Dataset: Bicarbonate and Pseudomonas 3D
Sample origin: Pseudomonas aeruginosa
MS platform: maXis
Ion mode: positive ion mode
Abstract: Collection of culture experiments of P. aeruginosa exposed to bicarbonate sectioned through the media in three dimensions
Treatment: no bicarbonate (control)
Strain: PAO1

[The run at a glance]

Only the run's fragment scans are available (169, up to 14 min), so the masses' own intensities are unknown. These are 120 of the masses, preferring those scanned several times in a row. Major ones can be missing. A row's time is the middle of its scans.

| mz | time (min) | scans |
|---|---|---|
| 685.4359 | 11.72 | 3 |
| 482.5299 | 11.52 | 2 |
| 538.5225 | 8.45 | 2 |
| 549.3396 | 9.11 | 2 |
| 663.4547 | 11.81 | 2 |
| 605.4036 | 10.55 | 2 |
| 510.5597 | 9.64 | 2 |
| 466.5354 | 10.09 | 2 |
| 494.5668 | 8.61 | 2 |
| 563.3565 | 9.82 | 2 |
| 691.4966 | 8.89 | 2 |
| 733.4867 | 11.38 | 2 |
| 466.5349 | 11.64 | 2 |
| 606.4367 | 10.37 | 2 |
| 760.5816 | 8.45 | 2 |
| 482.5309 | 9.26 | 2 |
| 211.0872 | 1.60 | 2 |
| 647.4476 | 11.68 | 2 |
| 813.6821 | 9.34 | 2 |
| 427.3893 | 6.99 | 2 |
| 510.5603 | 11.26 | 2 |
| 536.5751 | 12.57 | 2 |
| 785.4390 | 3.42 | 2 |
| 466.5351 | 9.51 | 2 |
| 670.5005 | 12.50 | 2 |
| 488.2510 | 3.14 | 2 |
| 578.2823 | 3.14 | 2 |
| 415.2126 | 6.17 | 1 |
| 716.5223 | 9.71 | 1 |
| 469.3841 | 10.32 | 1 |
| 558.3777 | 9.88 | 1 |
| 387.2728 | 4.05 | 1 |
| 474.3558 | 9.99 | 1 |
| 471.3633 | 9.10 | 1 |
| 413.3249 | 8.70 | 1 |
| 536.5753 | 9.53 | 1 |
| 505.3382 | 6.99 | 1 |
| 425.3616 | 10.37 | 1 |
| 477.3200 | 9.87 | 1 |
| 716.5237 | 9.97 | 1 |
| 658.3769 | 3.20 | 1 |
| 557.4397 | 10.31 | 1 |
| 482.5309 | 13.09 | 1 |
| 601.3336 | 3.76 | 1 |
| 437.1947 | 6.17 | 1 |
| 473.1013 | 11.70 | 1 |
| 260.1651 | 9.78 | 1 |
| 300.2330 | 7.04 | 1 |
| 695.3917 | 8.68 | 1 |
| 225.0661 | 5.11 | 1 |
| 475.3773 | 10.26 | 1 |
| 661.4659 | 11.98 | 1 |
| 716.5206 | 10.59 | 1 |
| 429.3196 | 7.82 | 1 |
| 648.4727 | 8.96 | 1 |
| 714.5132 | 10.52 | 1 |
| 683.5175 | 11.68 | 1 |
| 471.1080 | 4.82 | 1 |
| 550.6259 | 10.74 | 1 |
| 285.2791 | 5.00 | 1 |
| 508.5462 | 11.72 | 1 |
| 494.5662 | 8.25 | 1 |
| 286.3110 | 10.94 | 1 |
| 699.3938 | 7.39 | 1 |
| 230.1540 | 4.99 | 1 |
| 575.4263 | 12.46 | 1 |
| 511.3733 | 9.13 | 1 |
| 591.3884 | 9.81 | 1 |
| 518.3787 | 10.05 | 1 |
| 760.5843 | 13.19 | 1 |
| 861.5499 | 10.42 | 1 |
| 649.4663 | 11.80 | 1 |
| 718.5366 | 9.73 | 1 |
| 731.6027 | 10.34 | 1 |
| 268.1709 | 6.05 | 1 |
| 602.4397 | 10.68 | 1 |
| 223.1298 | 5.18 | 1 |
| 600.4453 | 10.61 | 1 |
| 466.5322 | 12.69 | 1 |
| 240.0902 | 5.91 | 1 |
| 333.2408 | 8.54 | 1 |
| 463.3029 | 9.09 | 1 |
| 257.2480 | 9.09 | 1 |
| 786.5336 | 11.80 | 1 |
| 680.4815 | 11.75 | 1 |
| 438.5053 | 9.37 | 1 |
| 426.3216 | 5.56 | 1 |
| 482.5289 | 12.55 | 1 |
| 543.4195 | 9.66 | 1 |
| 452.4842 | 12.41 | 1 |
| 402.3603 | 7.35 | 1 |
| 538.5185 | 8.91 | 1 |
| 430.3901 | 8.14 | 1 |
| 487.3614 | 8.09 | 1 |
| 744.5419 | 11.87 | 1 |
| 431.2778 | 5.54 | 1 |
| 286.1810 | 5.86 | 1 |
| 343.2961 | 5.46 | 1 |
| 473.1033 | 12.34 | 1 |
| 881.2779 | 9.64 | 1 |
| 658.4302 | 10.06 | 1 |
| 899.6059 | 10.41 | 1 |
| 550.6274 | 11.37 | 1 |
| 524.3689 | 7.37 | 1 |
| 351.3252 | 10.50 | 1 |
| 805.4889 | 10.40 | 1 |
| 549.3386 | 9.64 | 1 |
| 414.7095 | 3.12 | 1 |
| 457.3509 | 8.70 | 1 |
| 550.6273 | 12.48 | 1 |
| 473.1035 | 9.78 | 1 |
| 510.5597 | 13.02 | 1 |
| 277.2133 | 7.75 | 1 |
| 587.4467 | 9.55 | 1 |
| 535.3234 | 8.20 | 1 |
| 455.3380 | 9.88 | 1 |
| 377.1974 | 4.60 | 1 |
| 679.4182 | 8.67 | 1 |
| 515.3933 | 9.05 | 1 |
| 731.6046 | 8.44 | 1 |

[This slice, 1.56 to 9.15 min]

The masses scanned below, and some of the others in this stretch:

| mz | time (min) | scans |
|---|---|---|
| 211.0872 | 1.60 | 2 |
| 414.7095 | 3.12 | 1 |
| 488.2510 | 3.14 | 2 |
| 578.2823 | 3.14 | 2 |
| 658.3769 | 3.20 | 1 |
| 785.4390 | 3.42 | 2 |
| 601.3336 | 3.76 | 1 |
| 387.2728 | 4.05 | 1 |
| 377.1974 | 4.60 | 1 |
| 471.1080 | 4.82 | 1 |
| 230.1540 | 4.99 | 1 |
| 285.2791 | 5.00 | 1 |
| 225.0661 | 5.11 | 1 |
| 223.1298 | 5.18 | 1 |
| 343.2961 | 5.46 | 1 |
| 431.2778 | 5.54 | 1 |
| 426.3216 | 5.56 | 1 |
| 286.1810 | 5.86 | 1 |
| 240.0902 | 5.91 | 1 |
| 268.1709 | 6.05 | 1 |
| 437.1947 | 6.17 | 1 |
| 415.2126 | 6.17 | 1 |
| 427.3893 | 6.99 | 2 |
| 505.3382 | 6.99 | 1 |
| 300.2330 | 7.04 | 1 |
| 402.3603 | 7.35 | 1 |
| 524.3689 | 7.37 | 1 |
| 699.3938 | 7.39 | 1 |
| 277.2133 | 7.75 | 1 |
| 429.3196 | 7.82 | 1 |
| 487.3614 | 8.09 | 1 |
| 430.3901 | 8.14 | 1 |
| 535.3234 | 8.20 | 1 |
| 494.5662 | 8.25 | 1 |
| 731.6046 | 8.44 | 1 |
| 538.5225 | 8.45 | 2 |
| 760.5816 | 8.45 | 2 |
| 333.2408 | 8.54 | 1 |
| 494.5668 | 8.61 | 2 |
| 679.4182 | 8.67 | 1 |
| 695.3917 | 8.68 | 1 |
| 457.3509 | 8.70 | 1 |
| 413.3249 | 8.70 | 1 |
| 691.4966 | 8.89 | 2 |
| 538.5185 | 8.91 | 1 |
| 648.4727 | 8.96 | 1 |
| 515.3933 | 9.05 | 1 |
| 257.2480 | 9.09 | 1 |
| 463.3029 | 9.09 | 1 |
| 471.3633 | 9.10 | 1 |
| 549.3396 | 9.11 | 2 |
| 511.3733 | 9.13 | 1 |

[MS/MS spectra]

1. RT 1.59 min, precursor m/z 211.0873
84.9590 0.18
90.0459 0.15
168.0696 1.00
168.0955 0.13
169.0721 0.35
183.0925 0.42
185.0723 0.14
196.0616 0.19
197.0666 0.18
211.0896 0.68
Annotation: Mass differences fit CO to 183.0925.

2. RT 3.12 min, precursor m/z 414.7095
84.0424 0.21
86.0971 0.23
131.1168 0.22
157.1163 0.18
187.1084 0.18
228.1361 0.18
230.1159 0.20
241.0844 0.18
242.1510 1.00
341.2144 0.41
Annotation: By mass alone: 86.0971 C5H12N+. Often a marker: 86.0971 (leucine or isoleucine immonium); isomers are possible.

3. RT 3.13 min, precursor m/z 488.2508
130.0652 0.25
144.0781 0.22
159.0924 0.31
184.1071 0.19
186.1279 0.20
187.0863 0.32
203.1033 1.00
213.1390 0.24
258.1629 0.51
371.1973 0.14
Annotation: By mass alone: 130.0652 C9H8N+. Often a marker: 130.0652 (indole methylene); isomers are possible.

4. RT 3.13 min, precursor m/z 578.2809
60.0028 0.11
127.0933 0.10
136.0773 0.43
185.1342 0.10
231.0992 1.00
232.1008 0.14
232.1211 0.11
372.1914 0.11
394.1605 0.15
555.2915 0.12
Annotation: Ion formula probably C27H40N5O9+. This scan alone may not settle the call.
Ranked candidates for C27H39N5O9 [M+H]+: CC(C)CC(NC(=O)C(C)N)C(=O)NC(Cc1ccc(O)cc1)C(=O)N1CCCC1C(=O)NC(CC(=O)O)C(=O)O (in silico), p=0.07 | CC(C)CC(NC(=O)C(CC(=O)O)NC(=O)C(N)Cc1ccc(O)cc1)C(=O)NC(C)C(=O)N1CCCC1C(=O)O, p=0.03 | not listed, p=0.90
Peaks: m/z 394.1605 C18H24N3O7+ | m/z 372.1914 C20H26N3O4+ | m/z 232.1211 C13H16N2O2+• | m/z 231.0992 C12H13N3O2+•

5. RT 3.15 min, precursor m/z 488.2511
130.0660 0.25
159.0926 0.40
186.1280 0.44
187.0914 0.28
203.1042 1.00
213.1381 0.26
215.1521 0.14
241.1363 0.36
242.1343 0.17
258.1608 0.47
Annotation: Ion formula probably C24H34N5O6+.
Ranked candidates for C24H33N5O6 [M+H]+: CC(C)C(NC(=O)C(N)Cc1c[nH]c2ccccc12)C(=O)N1CCCC1C(=O)NC(CO)C(=O)O (in silico), p=0.08 | CC(C)C(NC(=O)C(N)Cc1c[nH]c2ccccc12)C(=O)NC(CO)C(=O)N1CCCC1C(=O)O (in silico), p=0.03 | not listed, p=0.89
Peaks: m/z 258.1608 C15H20N3O+ | m/z 242.1343 C7H20N3O6+ | m/z 213.1381 C14H17N2+ | m/z 203.1042 C11H13N3O+• | m/z 186.1280 C13H16N+ | m/z 159.0926 C10H11N2+ | m/z 130.0660 C9H8N+

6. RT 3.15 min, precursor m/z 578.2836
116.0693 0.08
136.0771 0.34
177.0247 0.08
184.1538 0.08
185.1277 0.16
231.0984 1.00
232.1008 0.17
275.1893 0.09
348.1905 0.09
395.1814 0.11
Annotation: Ion formula probably C27H40N5O9+. This scan alone may not settle the call.
Ranked candidates for C27H39N5O9 [M+H]+: CC(C)CC(NC(=O)C(C)N)C(=O)NC(Cc1ccc(O)cc1)C(=O)N1CCCC1C(=O)NC(CC(=O)O)C(=O)O (in silico), p=0.07 | CC(C)CC(NC(=O)C(CC(=O)O)NC(=O)C(N)Cc1ccc(O)cc1)C(=O)NC(C)C(=O)N1CCCC1C(=O)O, p=0.03 | not listed, p=0.90
Peaks: m/z 395.1814 C19H27N2O7+ | m/z 348.1905 C18H26N3O4+ | m/z 231.0984 C9H15N2O5+ | m/z 185.1277 C9H17N2O2+

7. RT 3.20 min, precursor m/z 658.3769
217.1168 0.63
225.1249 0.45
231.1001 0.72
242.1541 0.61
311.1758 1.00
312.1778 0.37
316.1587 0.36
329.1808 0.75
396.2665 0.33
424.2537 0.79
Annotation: No confident match or formula.

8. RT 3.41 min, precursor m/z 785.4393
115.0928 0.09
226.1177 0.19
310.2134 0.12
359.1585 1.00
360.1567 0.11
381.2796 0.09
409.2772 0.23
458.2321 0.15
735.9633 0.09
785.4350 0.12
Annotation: Likely formula C35H60N8O12 ([M+H]+, ion C35H61N8O12+). This scan alone may not settle the call.
Peaks: m/z 785.4350 C35H61N8O12+ precursor | m/z 226.1177 C10H16N3O3+

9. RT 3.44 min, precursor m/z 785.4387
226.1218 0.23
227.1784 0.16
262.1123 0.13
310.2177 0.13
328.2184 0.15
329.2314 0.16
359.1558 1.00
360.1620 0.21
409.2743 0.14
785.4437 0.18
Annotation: Likely formula C35H60N8O12 ([M+H]+, ion C35H61N8O12+). This scan alone may not settle the call.
Peaks: m/z 785.4437 C35H61N8O12+ precursor | m/z 328.2184 C11H30N5O6+ | m/z 227.1784 C17H23+ | m/z 226.1218 C15H16NO+

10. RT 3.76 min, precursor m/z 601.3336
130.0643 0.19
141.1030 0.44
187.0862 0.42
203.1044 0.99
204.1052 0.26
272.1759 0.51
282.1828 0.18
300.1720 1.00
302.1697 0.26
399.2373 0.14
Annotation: Likely formula C30H44N6O7 ([M+H]+, ion C30H45N6O7+). Class: Polypeptides. This scan alone may not settle the call.
Ranked candidates for C30H44N6O7 [M+H]+: CC(C)CC(N)C(=O)NC(Cc1c[nH]c2ccccc12)C(=O)NC(C(=O)N1CCCC1C(=O)NC(CO)C(=O)O)C(C)C (in silico), p=0.12 | CCC(C)C(N)C(=O)NC(Cc1c[nH]c2ccccc12)C(=O)NC(C(=O)N1CCCC1C(=O)NC(CO)C(=O)O)C(C)C (in silico), p=0.04 | not listed, p=0.84
Peaks: m/z 302.1697 C13H24N3O5+ | m/z 272.1759 C16H22N3O+ | m/z 203.1044 C9H11N6+ | m/z 187.0862 C11H11N2O+ | m/z 141.1030 C7H13N2O+ | m/z 130.0643 C9H8N+

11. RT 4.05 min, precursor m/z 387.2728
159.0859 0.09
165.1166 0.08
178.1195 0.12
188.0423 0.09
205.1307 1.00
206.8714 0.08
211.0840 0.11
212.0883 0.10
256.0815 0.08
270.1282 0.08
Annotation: Composition C20H36N4NaO2+; not identified further. This scan alone may not settle the call.
Peaks: m/z 205.1307 C10H18N2NaO+ | m/z 188.0423 C7H7N3NaO2+ | m/z 178.1195 C9H17NNaO+

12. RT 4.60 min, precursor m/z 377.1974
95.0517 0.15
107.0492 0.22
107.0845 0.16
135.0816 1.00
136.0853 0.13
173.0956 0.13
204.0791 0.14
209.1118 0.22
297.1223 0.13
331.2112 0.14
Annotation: Ion formula probably C21H29O6+.

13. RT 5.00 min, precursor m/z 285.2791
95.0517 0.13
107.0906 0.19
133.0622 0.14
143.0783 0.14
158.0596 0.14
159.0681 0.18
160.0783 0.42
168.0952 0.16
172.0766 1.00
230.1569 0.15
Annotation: Ion formula probably C18H37O2+. Some main peaks are unassigned, so the spectrum may be mixed.

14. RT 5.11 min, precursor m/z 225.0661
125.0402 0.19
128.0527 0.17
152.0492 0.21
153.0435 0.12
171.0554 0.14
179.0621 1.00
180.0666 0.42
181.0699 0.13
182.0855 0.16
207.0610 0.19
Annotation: Tentatively phenazine-1-carboxylic acid, O=C(O)c1cccc2nc3ccccc3nc12 (C13H8N2O2, [M+H]+).

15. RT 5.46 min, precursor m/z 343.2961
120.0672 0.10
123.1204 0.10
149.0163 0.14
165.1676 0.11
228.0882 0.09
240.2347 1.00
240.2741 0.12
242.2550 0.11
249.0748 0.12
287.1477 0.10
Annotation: Composition C19H39N2O3+; not identified further. Some main peaks are unassigned, so the spectrum may be mixed.

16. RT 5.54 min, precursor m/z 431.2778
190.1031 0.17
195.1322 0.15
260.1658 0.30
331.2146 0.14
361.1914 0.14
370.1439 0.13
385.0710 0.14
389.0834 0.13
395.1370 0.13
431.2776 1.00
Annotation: Ion formula probably C24H40NaO5+. Another ion of the same compound would help confirm this. Some main peaks are unassigned, so the spectrum may be mixed.

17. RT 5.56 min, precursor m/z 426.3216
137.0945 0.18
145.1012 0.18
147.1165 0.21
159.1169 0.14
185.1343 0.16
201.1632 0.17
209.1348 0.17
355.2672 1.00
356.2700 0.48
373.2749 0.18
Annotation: Composition C24H44NO5+; not identified further. Some main peaks are unassigned, so the spectrum may be mixed.

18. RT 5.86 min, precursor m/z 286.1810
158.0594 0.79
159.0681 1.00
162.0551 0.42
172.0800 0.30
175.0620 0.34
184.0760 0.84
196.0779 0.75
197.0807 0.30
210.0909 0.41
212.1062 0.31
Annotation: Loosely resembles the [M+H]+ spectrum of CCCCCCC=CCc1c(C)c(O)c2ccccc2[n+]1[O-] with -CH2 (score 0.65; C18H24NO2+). Candidate ion formulas, none certain: C18H24NO2+, score 0.68. The first would be C18H23NO2 as [M+H]+. Under C18H24NO2+: fragment formulas: 212.1062 C14H14NO+, 184.0760 C12H10NO+, 162.0551 C9H8NO2+, 158.0594 C10H8NO+.

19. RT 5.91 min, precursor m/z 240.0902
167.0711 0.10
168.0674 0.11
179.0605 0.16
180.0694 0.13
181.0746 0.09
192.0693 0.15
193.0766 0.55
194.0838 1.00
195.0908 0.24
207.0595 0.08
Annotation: Ion formula probably C8H18NO5S+.
Peaks: m/z 194.0838 C7H16NO3S+ | m/z 192.0693 C7H14NO3S+ | m/z 180.0694 C6H14NO3S+ | m/z 168.0674 C5H14NO3S+

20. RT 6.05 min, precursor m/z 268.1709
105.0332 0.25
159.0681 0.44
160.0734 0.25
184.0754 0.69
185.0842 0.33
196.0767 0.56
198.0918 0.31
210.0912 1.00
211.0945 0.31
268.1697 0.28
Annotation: Candidate ion formulas, none certain: C18H22NO+, score 0.86. The first would be C18H21NO as [M+H]+. Under C18H22NO+: fragments: 210.0912 C14H12NO+, 198.0918 C13H12NO+, 196.0767 C13H10NO+, 184.0754 C12H10NO+, 105.0332 C7H5O+.

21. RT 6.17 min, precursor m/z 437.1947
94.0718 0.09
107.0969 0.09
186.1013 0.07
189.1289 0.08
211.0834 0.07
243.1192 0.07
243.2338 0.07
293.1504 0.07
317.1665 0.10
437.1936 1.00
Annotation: Ion formula probably C24H30NaO6+. This scan alone may not settle the call.

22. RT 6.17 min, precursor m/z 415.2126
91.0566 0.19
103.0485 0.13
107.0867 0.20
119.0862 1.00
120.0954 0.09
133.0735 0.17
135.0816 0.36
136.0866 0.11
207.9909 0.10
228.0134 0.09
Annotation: Likely formula C24H30O6 ([M+H]+, ion C24H31O6+).

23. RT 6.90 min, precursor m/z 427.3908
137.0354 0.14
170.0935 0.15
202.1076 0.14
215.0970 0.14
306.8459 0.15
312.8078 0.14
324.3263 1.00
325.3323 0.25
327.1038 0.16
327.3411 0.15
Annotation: Ion formula probably C25H51N2O3+.

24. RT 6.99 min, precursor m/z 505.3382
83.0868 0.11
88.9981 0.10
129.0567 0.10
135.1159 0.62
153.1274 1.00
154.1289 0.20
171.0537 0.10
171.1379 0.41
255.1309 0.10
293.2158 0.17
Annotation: [M+H]+ of C26H48O9; probably Rha-C10-C10, CCCCCCCC(CC(=O)O)OC(=O)CC(CCCCCCC)OC1OC(C)C(O)C(O)C1O or a near isomer. Class: Fatty Acyls.
Ranked candidates for C26H48O9 [M+H]+: Rha-C10-C10, CCCCCCCC(CC(=O)O)OC(=O)CC(CCCCCCC)OC1OC(C)C(O)C(O)C1O, p=0.43 | not listed, p=0.57
Peaks: m/z 171.1379 C10H19O2+ | m/z 153.1274 C10H17O+ | m/z 135.1159 C10H15+

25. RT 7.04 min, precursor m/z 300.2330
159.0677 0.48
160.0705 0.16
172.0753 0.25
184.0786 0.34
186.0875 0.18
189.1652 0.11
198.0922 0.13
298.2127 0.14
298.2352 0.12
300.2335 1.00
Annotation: Ion formula probably C20H30NO+.

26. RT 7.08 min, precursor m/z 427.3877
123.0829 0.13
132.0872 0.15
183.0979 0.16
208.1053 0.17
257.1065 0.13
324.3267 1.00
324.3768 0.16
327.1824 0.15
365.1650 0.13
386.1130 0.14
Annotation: Ion formula probably C25H51N2O3+. This scan alone may not settle the call. Some main peaks are unassigned, so the spectrum may be mixed.

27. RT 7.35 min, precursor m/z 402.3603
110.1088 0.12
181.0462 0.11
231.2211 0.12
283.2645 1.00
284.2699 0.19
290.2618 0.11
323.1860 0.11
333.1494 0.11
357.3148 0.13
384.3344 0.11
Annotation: Candidate ion formulas, none certain: C23H48NO4+, score 0.12.

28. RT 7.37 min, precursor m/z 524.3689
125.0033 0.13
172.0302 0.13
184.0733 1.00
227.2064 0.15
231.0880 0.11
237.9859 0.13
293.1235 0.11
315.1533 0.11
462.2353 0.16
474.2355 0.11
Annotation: Ion formula probably C26H55NO7P+.

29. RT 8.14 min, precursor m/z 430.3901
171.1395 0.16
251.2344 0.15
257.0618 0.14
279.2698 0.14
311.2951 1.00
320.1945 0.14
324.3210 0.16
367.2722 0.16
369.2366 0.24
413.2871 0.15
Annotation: Ion formula probably C25H52NO4+. Some main peaks are unassigned, so the spectrum may be mixed.

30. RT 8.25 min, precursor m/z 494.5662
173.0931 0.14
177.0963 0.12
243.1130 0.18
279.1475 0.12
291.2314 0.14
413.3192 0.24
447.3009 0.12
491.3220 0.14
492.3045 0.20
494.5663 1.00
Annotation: Ion formula probably C34H72N+. This scan alone may not settle the call. Some main peaks are unassigned, so the spectrum may be mixed.

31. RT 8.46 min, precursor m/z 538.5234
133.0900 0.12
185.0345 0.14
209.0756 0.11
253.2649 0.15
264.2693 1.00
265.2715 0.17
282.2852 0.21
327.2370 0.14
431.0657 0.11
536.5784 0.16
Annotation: Composition C34H68NO3+; not identified further. This scan alone may not settle the call. Some main peaks are unassigned, so the spectrum may be mixed.

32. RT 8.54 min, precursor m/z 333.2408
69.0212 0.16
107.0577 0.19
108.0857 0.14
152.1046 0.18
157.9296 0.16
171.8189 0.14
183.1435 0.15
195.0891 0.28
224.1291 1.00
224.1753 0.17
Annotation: Unknown.

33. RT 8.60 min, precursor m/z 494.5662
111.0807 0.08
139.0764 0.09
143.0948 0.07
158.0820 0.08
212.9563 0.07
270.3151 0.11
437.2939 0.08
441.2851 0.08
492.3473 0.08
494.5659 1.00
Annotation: Ion formula probably C34H72N+.

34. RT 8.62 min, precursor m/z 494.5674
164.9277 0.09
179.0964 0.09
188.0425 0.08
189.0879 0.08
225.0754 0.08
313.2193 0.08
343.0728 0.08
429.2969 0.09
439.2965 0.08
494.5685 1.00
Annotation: Ion formula probably C34H72N+. This scan alone may not settle the call.

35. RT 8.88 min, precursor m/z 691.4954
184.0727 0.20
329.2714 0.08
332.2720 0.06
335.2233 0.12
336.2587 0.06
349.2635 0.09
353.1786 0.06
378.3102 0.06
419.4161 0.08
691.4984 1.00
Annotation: Unknown.

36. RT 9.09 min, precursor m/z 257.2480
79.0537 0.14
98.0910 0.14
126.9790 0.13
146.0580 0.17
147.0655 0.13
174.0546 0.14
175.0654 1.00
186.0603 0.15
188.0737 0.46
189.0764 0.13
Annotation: Unknown.

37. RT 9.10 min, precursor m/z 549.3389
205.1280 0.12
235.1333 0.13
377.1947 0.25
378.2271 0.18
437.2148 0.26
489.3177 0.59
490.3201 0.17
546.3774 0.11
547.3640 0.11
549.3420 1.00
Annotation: Ion formula probably C29H50NaO8+. This scan alone may not settle the call.
Peaks: m/z 549.3420 C29H50NaO8+ precursor | m/z 489.3177 C27H46NaO6+ | m/z 437.2148 C21H34NaO8+ | m/z 377.1947 C19H30NaO6+ | m/z 235.1333 C14H19O3+

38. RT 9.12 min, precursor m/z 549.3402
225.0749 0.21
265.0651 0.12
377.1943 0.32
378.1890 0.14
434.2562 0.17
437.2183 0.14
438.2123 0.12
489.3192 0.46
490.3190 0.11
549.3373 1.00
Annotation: Ion formula probably C29H50NaO8+. This scan alone may not settle the call.

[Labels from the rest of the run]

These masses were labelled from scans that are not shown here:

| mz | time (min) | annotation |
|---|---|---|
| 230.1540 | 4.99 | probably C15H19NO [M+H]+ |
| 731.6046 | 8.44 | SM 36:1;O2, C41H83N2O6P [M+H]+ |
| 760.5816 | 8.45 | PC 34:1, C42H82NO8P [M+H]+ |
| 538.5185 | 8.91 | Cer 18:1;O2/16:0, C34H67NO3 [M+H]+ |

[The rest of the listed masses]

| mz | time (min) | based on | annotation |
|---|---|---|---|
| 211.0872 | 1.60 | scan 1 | unassigned |
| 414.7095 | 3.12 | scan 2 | unassigned |
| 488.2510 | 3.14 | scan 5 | tentatively C24H34N5O6+ |
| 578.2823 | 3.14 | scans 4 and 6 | tentatively C27H40N5O9+ |
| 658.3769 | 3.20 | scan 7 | unassigned |
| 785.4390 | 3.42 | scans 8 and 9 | probably C35H60N8O12 [M+H]+ |
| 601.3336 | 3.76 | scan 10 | probably C30H44N6O7 [M+H]+ |
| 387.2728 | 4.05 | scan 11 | probably C20H36N4NaO2+ |
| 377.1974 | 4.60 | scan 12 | tentatively C21H29O6+ |
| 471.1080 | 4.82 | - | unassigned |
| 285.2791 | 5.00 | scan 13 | tentatively C18H37O2+ (the spectrum may be mixed) |
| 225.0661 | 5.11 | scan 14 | tentatively phenazine-1-carboxylic acid, C13H8N2O2 [M+H]+ |
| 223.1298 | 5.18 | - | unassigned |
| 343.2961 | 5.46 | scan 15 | probably C19H39N2O3+ (the spectrum may be mixed) |
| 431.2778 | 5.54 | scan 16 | tentatively C24H40NaO5+ (the spectrum may be mixed) |
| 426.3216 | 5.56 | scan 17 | probably C24H44NO5+ (the spectrum may be mixed) |
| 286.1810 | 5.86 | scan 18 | unassigned |
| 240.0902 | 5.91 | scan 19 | tentatively C8H18NO5S+ |
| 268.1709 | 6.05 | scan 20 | unassigned |
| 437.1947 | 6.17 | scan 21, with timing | probably [M+Na]+ of the molecule that gives 415.2126 (C24H30O6) |
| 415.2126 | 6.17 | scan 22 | probably C24H30O6 [M+H]+ |
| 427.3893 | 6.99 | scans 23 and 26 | tentatively C25H51N2O3+ |
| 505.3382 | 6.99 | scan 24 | likely Rha-C10-C10 or an isomer, C26H48O9 [M+H]+ |
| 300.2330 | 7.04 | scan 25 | tentatively C20H30NO+ |
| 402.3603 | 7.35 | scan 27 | unassigned |
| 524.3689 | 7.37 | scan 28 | tentatively C26H55NO7P+ |
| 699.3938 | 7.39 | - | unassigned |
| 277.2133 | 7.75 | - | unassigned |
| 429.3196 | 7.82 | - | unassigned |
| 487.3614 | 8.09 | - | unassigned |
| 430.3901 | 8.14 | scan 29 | tentatively C25H52NO4+ (the spectrum may be mixed) |
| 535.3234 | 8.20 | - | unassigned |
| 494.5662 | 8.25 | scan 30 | tentatively C34H72N+ (the spectrum may be mixed) |
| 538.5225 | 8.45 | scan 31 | probably C34H68NO3+ (the spectrum may be mixed) |
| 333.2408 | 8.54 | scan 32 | unassigned |
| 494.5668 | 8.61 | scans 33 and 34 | tentatively C34H72N+ |
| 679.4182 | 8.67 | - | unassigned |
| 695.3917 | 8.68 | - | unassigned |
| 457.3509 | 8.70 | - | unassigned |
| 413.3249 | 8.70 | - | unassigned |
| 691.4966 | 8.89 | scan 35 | unassigned |
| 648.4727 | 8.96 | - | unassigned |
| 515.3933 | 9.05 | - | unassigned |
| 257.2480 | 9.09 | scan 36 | unassigned |
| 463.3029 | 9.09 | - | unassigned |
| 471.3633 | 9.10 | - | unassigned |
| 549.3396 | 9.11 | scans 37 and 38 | tentatively C29H50NaO8+ |
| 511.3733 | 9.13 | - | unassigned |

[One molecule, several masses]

- At 6.17 min, 2 masses probably come from one molecule, C24H30O6: 415.2126 [M+H]+ and 437.1947 [M+Na]+.